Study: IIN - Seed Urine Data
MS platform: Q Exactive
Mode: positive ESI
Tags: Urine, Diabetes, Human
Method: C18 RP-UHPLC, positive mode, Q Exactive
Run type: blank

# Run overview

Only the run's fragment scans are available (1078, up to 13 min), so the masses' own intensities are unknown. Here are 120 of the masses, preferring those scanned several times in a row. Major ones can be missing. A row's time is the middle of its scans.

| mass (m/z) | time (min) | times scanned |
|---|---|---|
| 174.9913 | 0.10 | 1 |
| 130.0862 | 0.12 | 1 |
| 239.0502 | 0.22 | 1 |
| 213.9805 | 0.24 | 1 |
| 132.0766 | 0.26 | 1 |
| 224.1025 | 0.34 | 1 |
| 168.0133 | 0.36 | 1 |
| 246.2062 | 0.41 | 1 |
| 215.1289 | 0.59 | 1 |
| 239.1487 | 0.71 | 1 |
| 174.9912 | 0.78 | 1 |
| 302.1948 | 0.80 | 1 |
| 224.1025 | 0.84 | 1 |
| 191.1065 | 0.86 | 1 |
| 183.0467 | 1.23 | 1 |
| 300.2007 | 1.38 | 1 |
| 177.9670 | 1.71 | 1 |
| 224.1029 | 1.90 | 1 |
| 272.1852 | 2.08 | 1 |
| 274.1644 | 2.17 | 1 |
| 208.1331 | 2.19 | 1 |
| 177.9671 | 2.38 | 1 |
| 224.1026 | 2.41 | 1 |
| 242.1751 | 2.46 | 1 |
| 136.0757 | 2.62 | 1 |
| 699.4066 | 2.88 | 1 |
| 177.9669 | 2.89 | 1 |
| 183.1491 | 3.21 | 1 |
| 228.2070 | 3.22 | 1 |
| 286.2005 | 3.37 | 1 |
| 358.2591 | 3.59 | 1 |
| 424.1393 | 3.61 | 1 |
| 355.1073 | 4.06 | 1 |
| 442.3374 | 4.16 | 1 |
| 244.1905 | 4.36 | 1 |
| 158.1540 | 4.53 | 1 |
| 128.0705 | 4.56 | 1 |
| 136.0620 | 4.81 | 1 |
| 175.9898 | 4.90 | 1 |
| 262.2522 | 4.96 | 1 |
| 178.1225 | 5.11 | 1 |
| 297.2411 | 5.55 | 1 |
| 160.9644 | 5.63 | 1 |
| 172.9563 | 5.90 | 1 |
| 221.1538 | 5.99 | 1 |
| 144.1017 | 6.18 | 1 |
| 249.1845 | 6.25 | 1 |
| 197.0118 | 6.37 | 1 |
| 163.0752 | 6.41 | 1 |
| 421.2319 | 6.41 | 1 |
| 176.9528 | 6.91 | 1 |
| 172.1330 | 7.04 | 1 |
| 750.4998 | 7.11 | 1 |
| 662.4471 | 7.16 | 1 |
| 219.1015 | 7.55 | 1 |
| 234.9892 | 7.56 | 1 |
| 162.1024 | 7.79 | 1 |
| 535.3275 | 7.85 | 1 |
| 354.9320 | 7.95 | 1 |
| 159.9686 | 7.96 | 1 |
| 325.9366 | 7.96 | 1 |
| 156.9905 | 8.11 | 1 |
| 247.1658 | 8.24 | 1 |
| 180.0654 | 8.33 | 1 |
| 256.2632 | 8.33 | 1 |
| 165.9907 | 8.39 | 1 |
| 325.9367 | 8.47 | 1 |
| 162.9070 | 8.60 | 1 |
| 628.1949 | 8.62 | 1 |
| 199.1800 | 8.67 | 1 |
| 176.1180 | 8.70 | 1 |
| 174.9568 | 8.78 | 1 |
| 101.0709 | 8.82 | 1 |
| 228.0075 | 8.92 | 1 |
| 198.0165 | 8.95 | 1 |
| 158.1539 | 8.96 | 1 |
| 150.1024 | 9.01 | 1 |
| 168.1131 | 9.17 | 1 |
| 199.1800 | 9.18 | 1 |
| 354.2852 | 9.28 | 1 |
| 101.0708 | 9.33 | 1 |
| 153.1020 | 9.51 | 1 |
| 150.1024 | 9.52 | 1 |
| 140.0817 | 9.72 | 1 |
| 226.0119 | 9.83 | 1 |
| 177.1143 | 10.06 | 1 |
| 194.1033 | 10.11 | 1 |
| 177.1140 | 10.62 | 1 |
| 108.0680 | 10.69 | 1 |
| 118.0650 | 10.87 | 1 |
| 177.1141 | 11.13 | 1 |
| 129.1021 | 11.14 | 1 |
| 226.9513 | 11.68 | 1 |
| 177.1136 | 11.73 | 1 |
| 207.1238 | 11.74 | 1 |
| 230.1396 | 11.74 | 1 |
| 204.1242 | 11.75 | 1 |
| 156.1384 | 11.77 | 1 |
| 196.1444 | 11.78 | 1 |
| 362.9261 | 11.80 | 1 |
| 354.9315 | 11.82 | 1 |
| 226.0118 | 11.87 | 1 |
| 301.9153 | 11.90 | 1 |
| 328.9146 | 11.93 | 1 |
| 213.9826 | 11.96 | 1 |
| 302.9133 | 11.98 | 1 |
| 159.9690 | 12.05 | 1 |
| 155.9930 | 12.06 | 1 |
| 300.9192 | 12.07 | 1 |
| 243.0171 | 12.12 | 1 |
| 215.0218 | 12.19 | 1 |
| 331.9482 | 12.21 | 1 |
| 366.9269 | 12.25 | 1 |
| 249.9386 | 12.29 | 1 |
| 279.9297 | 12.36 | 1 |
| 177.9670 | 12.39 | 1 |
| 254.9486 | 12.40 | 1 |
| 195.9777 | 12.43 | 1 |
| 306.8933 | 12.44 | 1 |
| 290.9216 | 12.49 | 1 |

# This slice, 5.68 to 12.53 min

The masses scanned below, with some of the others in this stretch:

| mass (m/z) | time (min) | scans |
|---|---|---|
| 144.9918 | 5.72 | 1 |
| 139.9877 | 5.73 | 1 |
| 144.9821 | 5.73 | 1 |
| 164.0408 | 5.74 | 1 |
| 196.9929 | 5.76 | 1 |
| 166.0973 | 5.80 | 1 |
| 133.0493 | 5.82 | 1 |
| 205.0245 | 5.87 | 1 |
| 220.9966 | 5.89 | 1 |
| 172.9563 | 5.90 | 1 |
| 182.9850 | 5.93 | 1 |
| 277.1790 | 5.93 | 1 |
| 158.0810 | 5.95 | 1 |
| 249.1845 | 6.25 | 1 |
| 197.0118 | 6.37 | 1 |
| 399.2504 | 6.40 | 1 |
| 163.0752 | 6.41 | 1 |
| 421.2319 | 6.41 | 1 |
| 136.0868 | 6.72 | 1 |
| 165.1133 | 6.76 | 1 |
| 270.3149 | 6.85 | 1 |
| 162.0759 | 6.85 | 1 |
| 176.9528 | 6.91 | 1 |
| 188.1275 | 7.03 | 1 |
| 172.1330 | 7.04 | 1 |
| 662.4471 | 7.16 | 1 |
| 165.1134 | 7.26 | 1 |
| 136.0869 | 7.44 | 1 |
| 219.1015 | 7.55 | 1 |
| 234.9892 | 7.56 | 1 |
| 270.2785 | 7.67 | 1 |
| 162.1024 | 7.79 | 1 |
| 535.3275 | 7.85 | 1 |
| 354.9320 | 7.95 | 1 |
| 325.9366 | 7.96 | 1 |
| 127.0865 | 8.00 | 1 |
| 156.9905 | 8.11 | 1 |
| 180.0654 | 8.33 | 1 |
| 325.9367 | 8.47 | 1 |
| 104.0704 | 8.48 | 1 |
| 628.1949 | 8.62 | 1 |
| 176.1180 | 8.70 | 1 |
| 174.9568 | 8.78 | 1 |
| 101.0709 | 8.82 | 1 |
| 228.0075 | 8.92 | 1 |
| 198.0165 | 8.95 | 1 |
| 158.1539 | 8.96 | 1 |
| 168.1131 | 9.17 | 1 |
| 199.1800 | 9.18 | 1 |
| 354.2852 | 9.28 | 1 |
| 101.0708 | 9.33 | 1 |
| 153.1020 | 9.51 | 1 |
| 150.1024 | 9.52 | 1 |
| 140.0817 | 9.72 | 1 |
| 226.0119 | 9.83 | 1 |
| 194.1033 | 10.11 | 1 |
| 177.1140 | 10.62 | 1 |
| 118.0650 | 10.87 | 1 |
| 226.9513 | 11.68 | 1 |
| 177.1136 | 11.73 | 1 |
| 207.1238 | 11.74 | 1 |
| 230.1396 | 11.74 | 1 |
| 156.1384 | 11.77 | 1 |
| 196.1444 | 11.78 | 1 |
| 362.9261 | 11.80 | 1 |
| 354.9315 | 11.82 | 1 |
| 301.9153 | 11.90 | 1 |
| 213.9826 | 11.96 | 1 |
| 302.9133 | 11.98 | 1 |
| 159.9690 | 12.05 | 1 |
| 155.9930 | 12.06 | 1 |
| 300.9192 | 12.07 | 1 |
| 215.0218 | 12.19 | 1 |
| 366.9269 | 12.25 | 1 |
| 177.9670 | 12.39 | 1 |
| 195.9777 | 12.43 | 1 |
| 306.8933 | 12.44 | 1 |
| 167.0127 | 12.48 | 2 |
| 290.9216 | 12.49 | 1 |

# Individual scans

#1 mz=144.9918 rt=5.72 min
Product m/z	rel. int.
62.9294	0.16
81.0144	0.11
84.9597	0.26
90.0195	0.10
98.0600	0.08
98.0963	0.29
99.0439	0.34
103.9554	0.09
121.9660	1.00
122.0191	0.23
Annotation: Formula: undetermined. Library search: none.

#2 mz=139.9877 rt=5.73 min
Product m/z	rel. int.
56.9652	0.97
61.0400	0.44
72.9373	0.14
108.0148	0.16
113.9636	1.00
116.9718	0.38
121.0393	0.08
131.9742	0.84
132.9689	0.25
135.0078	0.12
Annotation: Reads as inorganic or metal-containing ion. This scan alone may not settle the call.

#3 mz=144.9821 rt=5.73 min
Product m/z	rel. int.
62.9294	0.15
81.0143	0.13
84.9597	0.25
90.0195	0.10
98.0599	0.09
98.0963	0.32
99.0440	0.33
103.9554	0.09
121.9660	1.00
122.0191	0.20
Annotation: Reads as inorganic or metal-containing ion. This scan alone may not settle the call.

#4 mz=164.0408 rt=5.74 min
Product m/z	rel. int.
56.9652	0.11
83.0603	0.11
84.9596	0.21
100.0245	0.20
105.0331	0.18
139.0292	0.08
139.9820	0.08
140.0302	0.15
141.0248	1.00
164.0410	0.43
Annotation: Precursor loses CH2O2 + H2O to 100.0245. Formula: undetermined. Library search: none.

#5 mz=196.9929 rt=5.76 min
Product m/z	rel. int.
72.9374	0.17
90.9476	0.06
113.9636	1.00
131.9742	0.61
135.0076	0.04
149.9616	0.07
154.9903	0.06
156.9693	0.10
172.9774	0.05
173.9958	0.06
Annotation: Reads as inorganic or metal-containing ion.

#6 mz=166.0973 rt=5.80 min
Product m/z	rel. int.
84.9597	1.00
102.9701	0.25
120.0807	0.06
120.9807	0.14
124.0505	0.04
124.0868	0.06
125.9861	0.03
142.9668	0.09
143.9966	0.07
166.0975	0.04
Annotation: Best ion formula, uncertain: C8H12N3O+. This scan alone may not settle the call. Some main peaks are unassigned, so the spectrum may be mixed.

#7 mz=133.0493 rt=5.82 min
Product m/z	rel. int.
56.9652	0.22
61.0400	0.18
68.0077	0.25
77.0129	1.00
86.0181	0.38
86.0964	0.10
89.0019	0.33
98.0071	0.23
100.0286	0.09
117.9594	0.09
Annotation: Best ion formula, uncertain: C5H9O4+. The call may need more than this one scan. Some main peaks are unassigned, so the spectrum may be mixed.

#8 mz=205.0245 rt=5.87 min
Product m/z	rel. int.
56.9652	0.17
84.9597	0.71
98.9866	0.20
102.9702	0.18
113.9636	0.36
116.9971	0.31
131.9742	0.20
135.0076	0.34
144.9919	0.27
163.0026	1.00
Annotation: Reads as inorganic or metal-containing ion.

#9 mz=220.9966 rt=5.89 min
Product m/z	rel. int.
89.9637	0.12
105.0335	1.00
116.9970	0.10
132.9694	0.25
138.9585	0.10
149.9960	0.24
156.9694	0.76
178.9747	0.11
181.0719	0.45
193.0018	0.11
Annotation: Precursor loses CO to 193.0018. Formula: undetermined. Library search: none.

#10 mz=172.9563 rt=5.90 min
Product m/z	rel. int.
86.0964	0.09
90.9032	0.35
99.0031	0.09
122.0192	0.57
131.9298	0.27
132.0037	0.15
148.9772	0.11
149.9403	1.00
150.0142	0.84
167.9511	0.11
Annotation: Likely iron adduct ion: FeC4H6N2Cl+.

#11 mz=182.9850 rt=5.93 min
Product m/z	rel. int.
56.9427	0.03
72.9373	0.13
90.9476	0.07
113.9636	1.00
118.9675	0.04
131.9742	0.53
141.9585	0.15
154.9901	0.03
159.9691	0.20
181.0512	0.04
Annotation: Reads as inorganic or metal-containing ion.

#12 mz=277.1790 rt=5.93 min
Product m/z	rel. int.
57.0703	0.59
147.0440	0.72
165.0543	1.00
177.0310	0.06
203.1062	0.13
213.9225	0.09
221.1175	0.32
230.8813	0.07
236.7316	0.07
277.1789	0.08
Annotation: [M+H]+ of C17H24O3, probably 3,5-Di-tert-butyl-4-hydroxycinnamic acid, (E)-, CC(C)(C)c1cc(C=CC(=O)O)cc(C(C)(C)C)c1O.
Peaks: m/z 277.1789 C17H25O3+ precursor; m/z 221.1175 C13H17O3+ (C4H8 lost); m/z 203.1062 C13H15O2+ (C4H10O lost); m/z 165.0543 C9H9O3+; m/z 147.0440 C9H7O2+ coumaroyl acylium; m/z 57.0703 C4H9+
Structure candidates for C17H24O3 [M+H]+, most likely first: 3,5-Di-tert-butyl-4-hydroxycinnamic acid, (E)-, CC(C)(C)c1cc(C=CC(=O)O)cc(C(C)(C)C)c1O, p=71%; 6,8-ditert-butyl-2-hydroxy-2,3-dihydrochromen-4-one, CC(C)(C)c1cc2c(c(C(C)(C)C)c1)OC(O)CC2=O, p=4%; other, p=25%

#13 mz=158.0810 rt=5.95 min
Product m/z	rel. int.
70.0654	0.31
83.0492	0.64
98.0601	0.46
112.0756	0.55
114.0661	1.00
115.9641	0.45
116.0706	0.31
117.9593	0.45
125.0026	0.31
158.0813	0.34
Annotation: Ion C7H12NO3+, likely [M+H]+ of C7H11NO3; structure open.

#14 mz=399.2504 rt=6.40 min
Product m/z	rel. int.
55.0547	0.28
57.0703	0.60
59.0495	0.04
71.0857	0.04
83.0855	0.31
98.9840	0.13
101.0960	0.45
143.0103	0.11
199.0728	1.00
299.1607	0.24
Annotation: Tri(butoxyethyl)phosphate, CCCCOCCOP(=O)(OCCOCCCC)OCCOCCCC; C18H39O7P, [M+H]+. No standard was run.
Peaks: m/z 299.1607 C12H28O6P+; m/z 199.0728 C6H16O5P+; m/z 143.0103 C2H8O5P+; m/z 101.0960 C6H13O+; m/z 98.9840 H4O4P+; m/z 83.0855 C6H11+; m/z 57.0703 C4H9+; m/z 55.0547 C4H7+
Structure candidates for C18H39O7P [M+H]+, most likely first: Tri(butoxyethyl)phosphate, CCCCOCCOP(=O)(OCCOCCCC)OCCOCCCC, p=97%; other, p=3%

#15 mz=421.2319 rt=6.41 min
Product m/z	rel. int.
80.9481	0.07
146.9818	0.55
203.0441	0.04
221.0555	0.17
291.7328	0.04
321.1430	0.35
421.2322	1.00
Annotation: Appears at about the same time as scan 14, and together they fit one molecule, C18H39O7P, as [M+H]+ there and [M+Na]+ here. So this ion is probably C18H39NaO7P+.
Peaks: m/z 421.2322 C18H39NaO7P+ precursor; m/z 321.1430 C12H27NaO6P+; m/z 221.0555 C6H15NaO5P+; m/z 203.0441 C6H13NaO4P+; m/z 146.9818 C2H5NaO4P+
Structure candidates for C18H39O7P [M+Na]+, most likely first: Tri(butoxyethyl)phosphate, CCCCOCCOP(=O)(OCCOCCCC)OCCOCCCC, p=17%; other, p=83%

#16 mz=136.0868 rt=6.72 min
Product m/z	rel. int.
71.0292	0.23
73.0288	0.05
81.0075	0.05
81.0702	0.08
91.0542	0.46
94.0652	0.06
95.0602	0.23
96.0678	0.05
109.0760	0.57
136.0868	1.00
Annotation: Ion formula C7H10N3+; adduct and structure open.
Peaks: m/z 136.0868 C7H10N3+ precursor; m/z 109.0760 C6H9N2+ (HCN lost); m/z 95.0602 C5H7N2+ (C2H3N lost); m/z 94.0652 C6H8N+ (CH2N2 lost); m/z 81.0702 C6H9+ (CHN3 lost)

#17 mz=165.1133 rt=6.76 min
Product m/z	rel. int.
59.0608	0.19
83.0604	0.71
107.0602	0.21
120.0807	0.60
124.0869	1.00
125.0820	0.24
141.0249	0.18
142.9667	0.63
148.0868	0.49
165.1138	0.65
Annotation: Ion formula C8H13N4+; adduct and structure open.
Peaks: m/z 165.1138 C8H13N4+ precursor; m/z 148.0868 C8H10N3+ (NH3 lost); m/z 125.0820 C5H9N4+ (C3H4 lost); m/z 124.0869 C6H10N3+ (C2H3N lost); m/z 107.0602 C6H7N2+ (C2H6N2 lost); m/z 83.0604 C4H7N2+ (C4H6N2 lost); m/z 59.0608 C2H7N2+

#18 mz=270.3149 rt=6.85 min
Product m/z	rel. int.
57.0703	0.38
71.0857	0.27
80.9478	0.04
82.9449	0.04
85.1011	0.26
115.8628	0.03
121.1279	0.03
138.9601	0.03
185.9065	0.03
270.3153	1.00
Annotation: Ion formula C18H40N+; adduct and structure open.
Peaks: m/z 270.3153 C18H40N+ precursor; m/z 85.1011 C6H13+; m/z 71.0857 C5H11+; m/z 57.0703 C4H9+

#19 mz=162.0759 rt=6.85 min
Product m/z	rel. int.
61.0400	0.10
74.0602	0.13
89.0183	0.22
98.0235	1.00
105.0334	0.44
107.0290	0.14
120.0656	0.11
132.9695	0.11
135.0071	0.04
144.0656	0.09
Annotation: Ion C6H12NO4+, likely [M+H]+ of C6H11NO4; structure open.
Peaks: m/z 144.0656 C6H10NO3+ (H2O lost); m/z 120.0656 C4H10NO3+ (C2H2O lost); m/z 98.0235 C4H4NO2+; m/z 74.0602 C3H8NO+ (C3H4O3 lost)
Structure candidates for C6H11NO4 [M+H]+, most likely first: N-acetyl-threonine, CC(=O)NC(C(=O)O)C(C)O, p=6%; 3-hydroxybutyroyl glycine, CC(O)CC(=O)NCC(=O)O, p=4%; other, p=90%

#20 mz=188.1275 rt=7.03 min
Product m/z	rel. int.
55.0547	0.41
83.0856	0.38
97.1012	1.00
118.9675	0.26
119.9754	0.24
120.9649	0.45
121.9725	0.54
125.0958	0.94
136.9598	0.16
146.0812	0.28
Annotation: Ion formula C9H18NO3+; adduct and structure open.
Peaks: m/z 146.0812 C6H12NO3+ (C3H6 lost); m/z 125.0958 C8H13O+ (CH5NO2 lost); m/z 97.1012 C7H13+ (C2H5NO3 lost); m/z 83.0856 C6H11+; m/z 55.0547 C4H7+

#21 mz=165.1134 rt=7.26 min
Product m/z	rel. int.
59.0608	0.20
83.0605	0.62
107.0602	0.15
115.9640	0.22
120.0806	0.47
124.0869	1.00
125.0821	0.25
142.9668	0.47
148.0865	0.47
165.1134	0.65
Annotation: Ion formula C8H13N4+; adduct and structure open.
Peaks: m/z 165.1134 C8H13N4+ precursor; m/z 148.0865 C8H10N3+ (NH3 lost); m/z 125.0821 C5H9N4+ (C3H4 lost); m/z 124.0869 C6H10N3+ (C2H3N lost); m/z 107.0602 C6H7N2+ (C2H6N2 lost); m/z 83.0605 C4H7N2+ (C4H6N2 lost); m/z 59.0608 C2H7N2+

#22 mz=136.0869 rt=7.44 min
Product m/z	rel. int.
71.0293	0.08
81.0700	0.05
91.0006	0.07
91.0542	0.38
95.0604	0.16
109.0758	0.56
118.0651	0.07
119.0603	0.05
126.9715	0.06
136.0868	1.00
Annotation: Ion formula C7H10N3+; adduct and structure open.
Peaks: m/z 136.0868 C7H10N3+ precursor; m/z 119.0603 C7H7N2+ (NH3 lost); m/z 109.0758 C6H9N2+ (HCN lost); m/z 95.0604 C5H7N2+ (C2H3N lost); m/z 81.0700 C6H9+ (CHN3 lost)

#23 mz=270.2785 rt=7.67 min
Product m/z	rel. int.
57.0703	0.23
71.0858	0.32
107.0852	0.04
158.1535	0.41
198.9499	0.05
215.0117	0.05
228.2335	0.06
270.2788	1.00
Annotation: Ion C17H36NO+, likely [M+H]+ of C17H35NO; structure open.
Peaks: m/z 270.2788 C17H36NO+ precursor; m/z 158.1535 C9H20NO+; m/z 107.0852 C8H11+; m/z 71.0858 C5H11+; m/z 57.0703 C4H9+
Structure candidates for C17H35NO [M+H]+, most likely first: N,N-bis(2-ethylhexyl)formamide, CCCCC(CC)CN(C=O)CC(CC)CCCC, p=28%; N,N-dioctylformamide, CCCCCCCCN(C=O)CCCCCCCC, p=6%; N-octylnonanamide, CCCCCCCCNC(=O)CCCCCCCC, p=4%; other, p=62%

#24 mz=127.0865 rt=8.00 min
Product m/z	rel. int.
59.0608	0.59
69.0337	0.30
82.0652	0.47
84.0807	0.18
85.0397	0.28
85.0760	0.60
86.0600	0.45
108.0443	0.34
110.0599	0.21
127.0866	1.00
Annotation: Ion formula C6H11N2O+; adduct and structure open.
Peaks: m/z 127.0866 C6H11N2O+ precursor; m/z 110.0599 C6H8NO+ (NH3 lost); m/z 86.0600 C4H8NO+ (C2H3N lost); m/z 85.0760 C4H9N2+ (C2H2O lost); m/z 85.0397 C3H5N2O+ (C3H6 lost); m/z 84.0807 C5H10N+ (HNCO lost); m/z 82.0652 C5H8N+ (CH3NO lost); m/z 69.0337 C4H5O+ (C2H6N2 lost); m/z 59.0608 C2H7N2+ (C4H4O lost)

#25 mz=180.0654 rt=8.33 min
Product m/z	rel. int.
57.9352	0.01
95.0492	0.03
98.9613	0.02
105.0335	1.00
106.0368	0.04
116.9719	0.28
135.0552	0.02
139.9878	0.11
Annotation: Ion formula C9H10NO3+; adduct and structure open.
Peaks: m/z 105.0335 C7H5O+ (C2H5NO2 lost)

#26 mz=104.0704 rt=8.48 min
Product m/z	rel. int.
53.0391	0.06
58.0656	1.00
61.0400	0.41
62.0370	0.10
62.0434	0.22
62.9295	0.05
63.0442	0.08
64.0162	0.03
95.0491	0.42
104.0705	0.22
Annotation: Ion C4H10NO2+, likely [M+H]+ of C4H9NO2; structure open.
Peaks: m/z 104.0705 C4H10NO2+ precursor; m/z 58.0656 C3H8N+ (CH2O2 lost)
Structure candidates for C4H9NO2 [M+H]+, most likely first: 2-aminobutyric acid, CCC(N)C(=O)O, p=43%; Dimethylglycine, CN(C)CC(=O)O, p=8%; other, p=49%

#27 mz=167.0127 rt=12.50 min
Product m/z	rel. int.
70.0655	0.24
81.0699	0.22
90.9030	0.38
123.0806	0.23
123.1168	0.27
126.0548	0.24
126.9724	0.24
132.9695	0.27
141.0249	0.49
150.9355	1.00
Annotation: Reads as inorganic or metal-containing ion.

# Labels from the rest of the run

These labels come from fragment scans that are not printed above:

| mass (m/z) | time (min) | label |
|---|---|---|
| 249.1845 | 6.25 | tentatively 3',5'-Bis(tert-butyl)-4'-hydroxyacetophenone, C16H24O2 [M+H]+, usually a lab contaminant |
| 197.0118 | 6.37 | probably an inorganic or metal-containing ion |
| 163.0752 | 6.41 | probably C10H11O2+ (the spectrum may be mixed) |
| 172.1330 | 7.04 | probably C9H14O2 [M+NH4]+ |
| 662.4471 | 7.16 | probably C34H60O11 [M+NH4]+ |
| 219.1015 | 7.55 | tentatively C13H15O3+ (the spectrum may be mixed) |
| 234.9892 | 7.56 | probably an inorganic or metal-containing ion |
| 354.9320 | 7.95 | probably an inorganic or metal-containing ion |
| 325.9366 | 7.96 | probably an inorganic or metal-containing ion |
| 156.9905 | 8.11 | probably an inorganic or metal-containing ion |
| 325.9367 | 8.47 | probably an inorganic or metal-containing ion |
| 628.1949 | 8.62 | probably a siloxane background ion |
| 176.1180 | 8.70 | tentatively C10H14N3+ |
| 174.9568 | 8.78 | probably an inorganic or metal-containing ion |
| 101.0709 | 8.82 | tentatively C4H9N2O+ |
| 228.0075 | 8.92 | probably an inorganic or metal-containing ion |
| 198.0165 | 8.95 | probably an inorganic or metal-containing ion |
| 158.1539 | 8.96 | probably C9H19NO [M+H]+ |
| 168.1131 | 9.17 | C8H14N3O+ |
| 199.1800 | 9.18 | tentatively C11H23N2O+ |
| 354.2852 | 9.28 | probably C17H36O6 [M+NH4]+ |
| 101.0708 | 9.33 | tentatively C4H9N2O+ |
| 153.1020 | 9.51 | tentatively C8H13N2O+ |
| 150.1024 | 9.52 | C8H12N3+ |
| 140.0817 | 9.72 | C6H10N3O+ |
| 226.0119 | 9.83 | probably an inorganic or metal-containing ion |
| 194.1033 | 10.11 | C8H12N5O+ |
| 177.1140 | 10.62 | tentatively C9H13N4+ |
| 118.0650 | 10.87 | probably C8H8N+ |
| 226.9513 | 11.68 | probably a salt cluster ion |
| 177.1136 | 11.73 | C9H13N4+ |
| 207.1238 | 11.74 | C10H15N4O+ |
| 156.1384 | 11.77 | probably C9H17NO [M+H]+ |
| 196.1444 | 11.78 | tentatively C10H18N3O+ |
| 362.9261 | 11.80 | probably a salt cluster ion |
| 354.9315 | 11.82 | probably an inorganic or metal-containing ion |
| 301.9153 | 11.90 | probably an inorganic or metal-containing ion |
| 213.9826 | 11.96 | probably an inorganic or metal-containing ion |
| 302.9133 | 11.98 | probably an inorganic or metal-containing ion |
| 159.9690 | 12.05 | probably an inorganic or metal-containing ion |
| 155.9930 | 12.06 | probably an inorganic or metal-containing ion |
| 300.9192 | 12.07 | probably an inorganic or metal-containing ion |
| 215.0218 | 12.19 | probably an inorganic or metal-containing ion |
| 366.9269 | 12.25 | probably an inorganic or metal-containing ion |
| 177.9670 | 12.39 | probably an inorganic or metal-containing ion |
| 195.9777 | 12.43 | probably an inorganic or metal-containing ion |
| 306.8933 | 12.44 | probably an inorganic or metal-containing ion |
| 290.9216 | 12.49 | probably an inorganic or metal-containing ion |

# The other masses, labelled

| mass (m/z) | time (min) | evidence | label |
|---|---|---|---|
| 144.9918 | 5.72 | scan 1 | not assigned |
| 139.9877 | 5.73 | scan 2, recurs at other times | probably an inorganic or metal-containing ion (perhaps background, or a peak's tail) |
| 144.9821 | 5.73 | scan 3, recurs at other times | probably an inorganic or metal-containing ion (perhaps background, or a peak's tail) |
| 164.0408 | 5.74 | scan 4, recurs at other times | not assigned (perhaps background, or a peak's tail) |
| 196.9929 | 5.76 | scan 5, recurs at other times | probably an inorganic or metal-containing ion (perhaps background, or a peak's tail) |
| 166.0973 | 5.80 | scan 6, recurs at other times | tentatively C8H12N3O+ (the spectrum may be mixed) (perhaps background, or a peak's tail) |
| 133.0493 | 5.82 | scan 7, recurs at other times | tentatively C5H9O4+ (the spectrum may be mixed) (perhaps background, or a peak's tail) |
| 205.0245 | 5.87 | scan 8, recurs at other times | probably an inorganic or metal-containing ion (perhaps background, or a peak's tail) |
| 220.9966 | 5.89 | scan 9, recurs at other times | not assigned (perhaps background, or a peak's tail) |
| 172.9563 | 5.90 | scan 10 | probably an iron adduct ion |
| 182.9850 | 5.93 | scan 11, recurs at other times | probably an inorganic or metal-containing ion (perhaps background, or a peak's tail) |
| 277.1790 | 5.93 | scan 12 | likely 3,5-Di-tert-butyl-4-hydroxycinnamic acid, (E)-, C17H24O3 [M+H]+, usually a lab contaminant |
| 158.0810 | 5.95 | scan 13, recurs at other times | probably C7H11NO3 [M+H]+ (perhaps background, or a peak's tail) |
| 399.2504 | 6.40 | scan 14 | Tri(butoxyethyl)phosphate, C18H39O7P [M+H]+, usually a lab contaminant |
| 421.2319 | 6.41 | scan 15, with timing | probably [M+Na]+ of the molecule that gives 399.2504 (Tri(butoxyethyl)phosphate), usually a lab contaminant |
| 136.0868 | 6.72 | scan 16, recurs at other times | C7H10N3+ (perhaps background, or a peak's tail) |
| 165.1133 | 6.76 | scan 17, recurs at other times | C8H13N4+ (perhaps background, or a peak's tail) |
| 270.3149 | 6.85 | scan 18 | C18H40N+ |
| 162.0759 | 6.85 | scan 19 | probably C6H11NO4 [M+H]+ |
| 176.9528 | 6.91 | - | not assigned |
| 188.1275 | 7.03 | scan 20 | C9H18NO3+ |
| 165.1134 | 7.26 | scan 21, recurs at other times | C8H13N4+ (perhaps background, or a peak's tail) |
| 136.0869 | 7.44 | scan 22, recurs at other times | C7H10N3+ (perhaps background, or a peak's tail) |
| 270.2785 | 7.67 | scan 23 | probably C17H35NO [M+H]+ |
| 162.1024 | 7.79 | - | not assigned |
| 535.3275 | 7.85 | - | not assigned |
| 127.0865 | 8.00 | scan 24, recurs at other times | C6H11N2O+ (perhaps background, or a peak's tail) |
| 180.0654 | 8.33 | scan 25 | C9H10NO3+ |
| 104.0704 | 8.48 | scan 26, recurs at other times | probably C4H9NO2 [M+H]+ (perhaps background, or a peak's tail) |
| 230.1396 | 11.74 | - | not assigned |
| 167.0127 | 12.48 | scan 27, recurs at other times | probably an inorganic or metal-containing ion (perhaps background, or a peak's tail) |

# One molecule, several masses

- At 6.40 min, 2 masses probably come from one molecule, Tri(butoxyethyl)phosphate (C18H39O7P), usually a lab contaminant: 399.2504 [M+H]+ and 421.2319 [M+Na]+.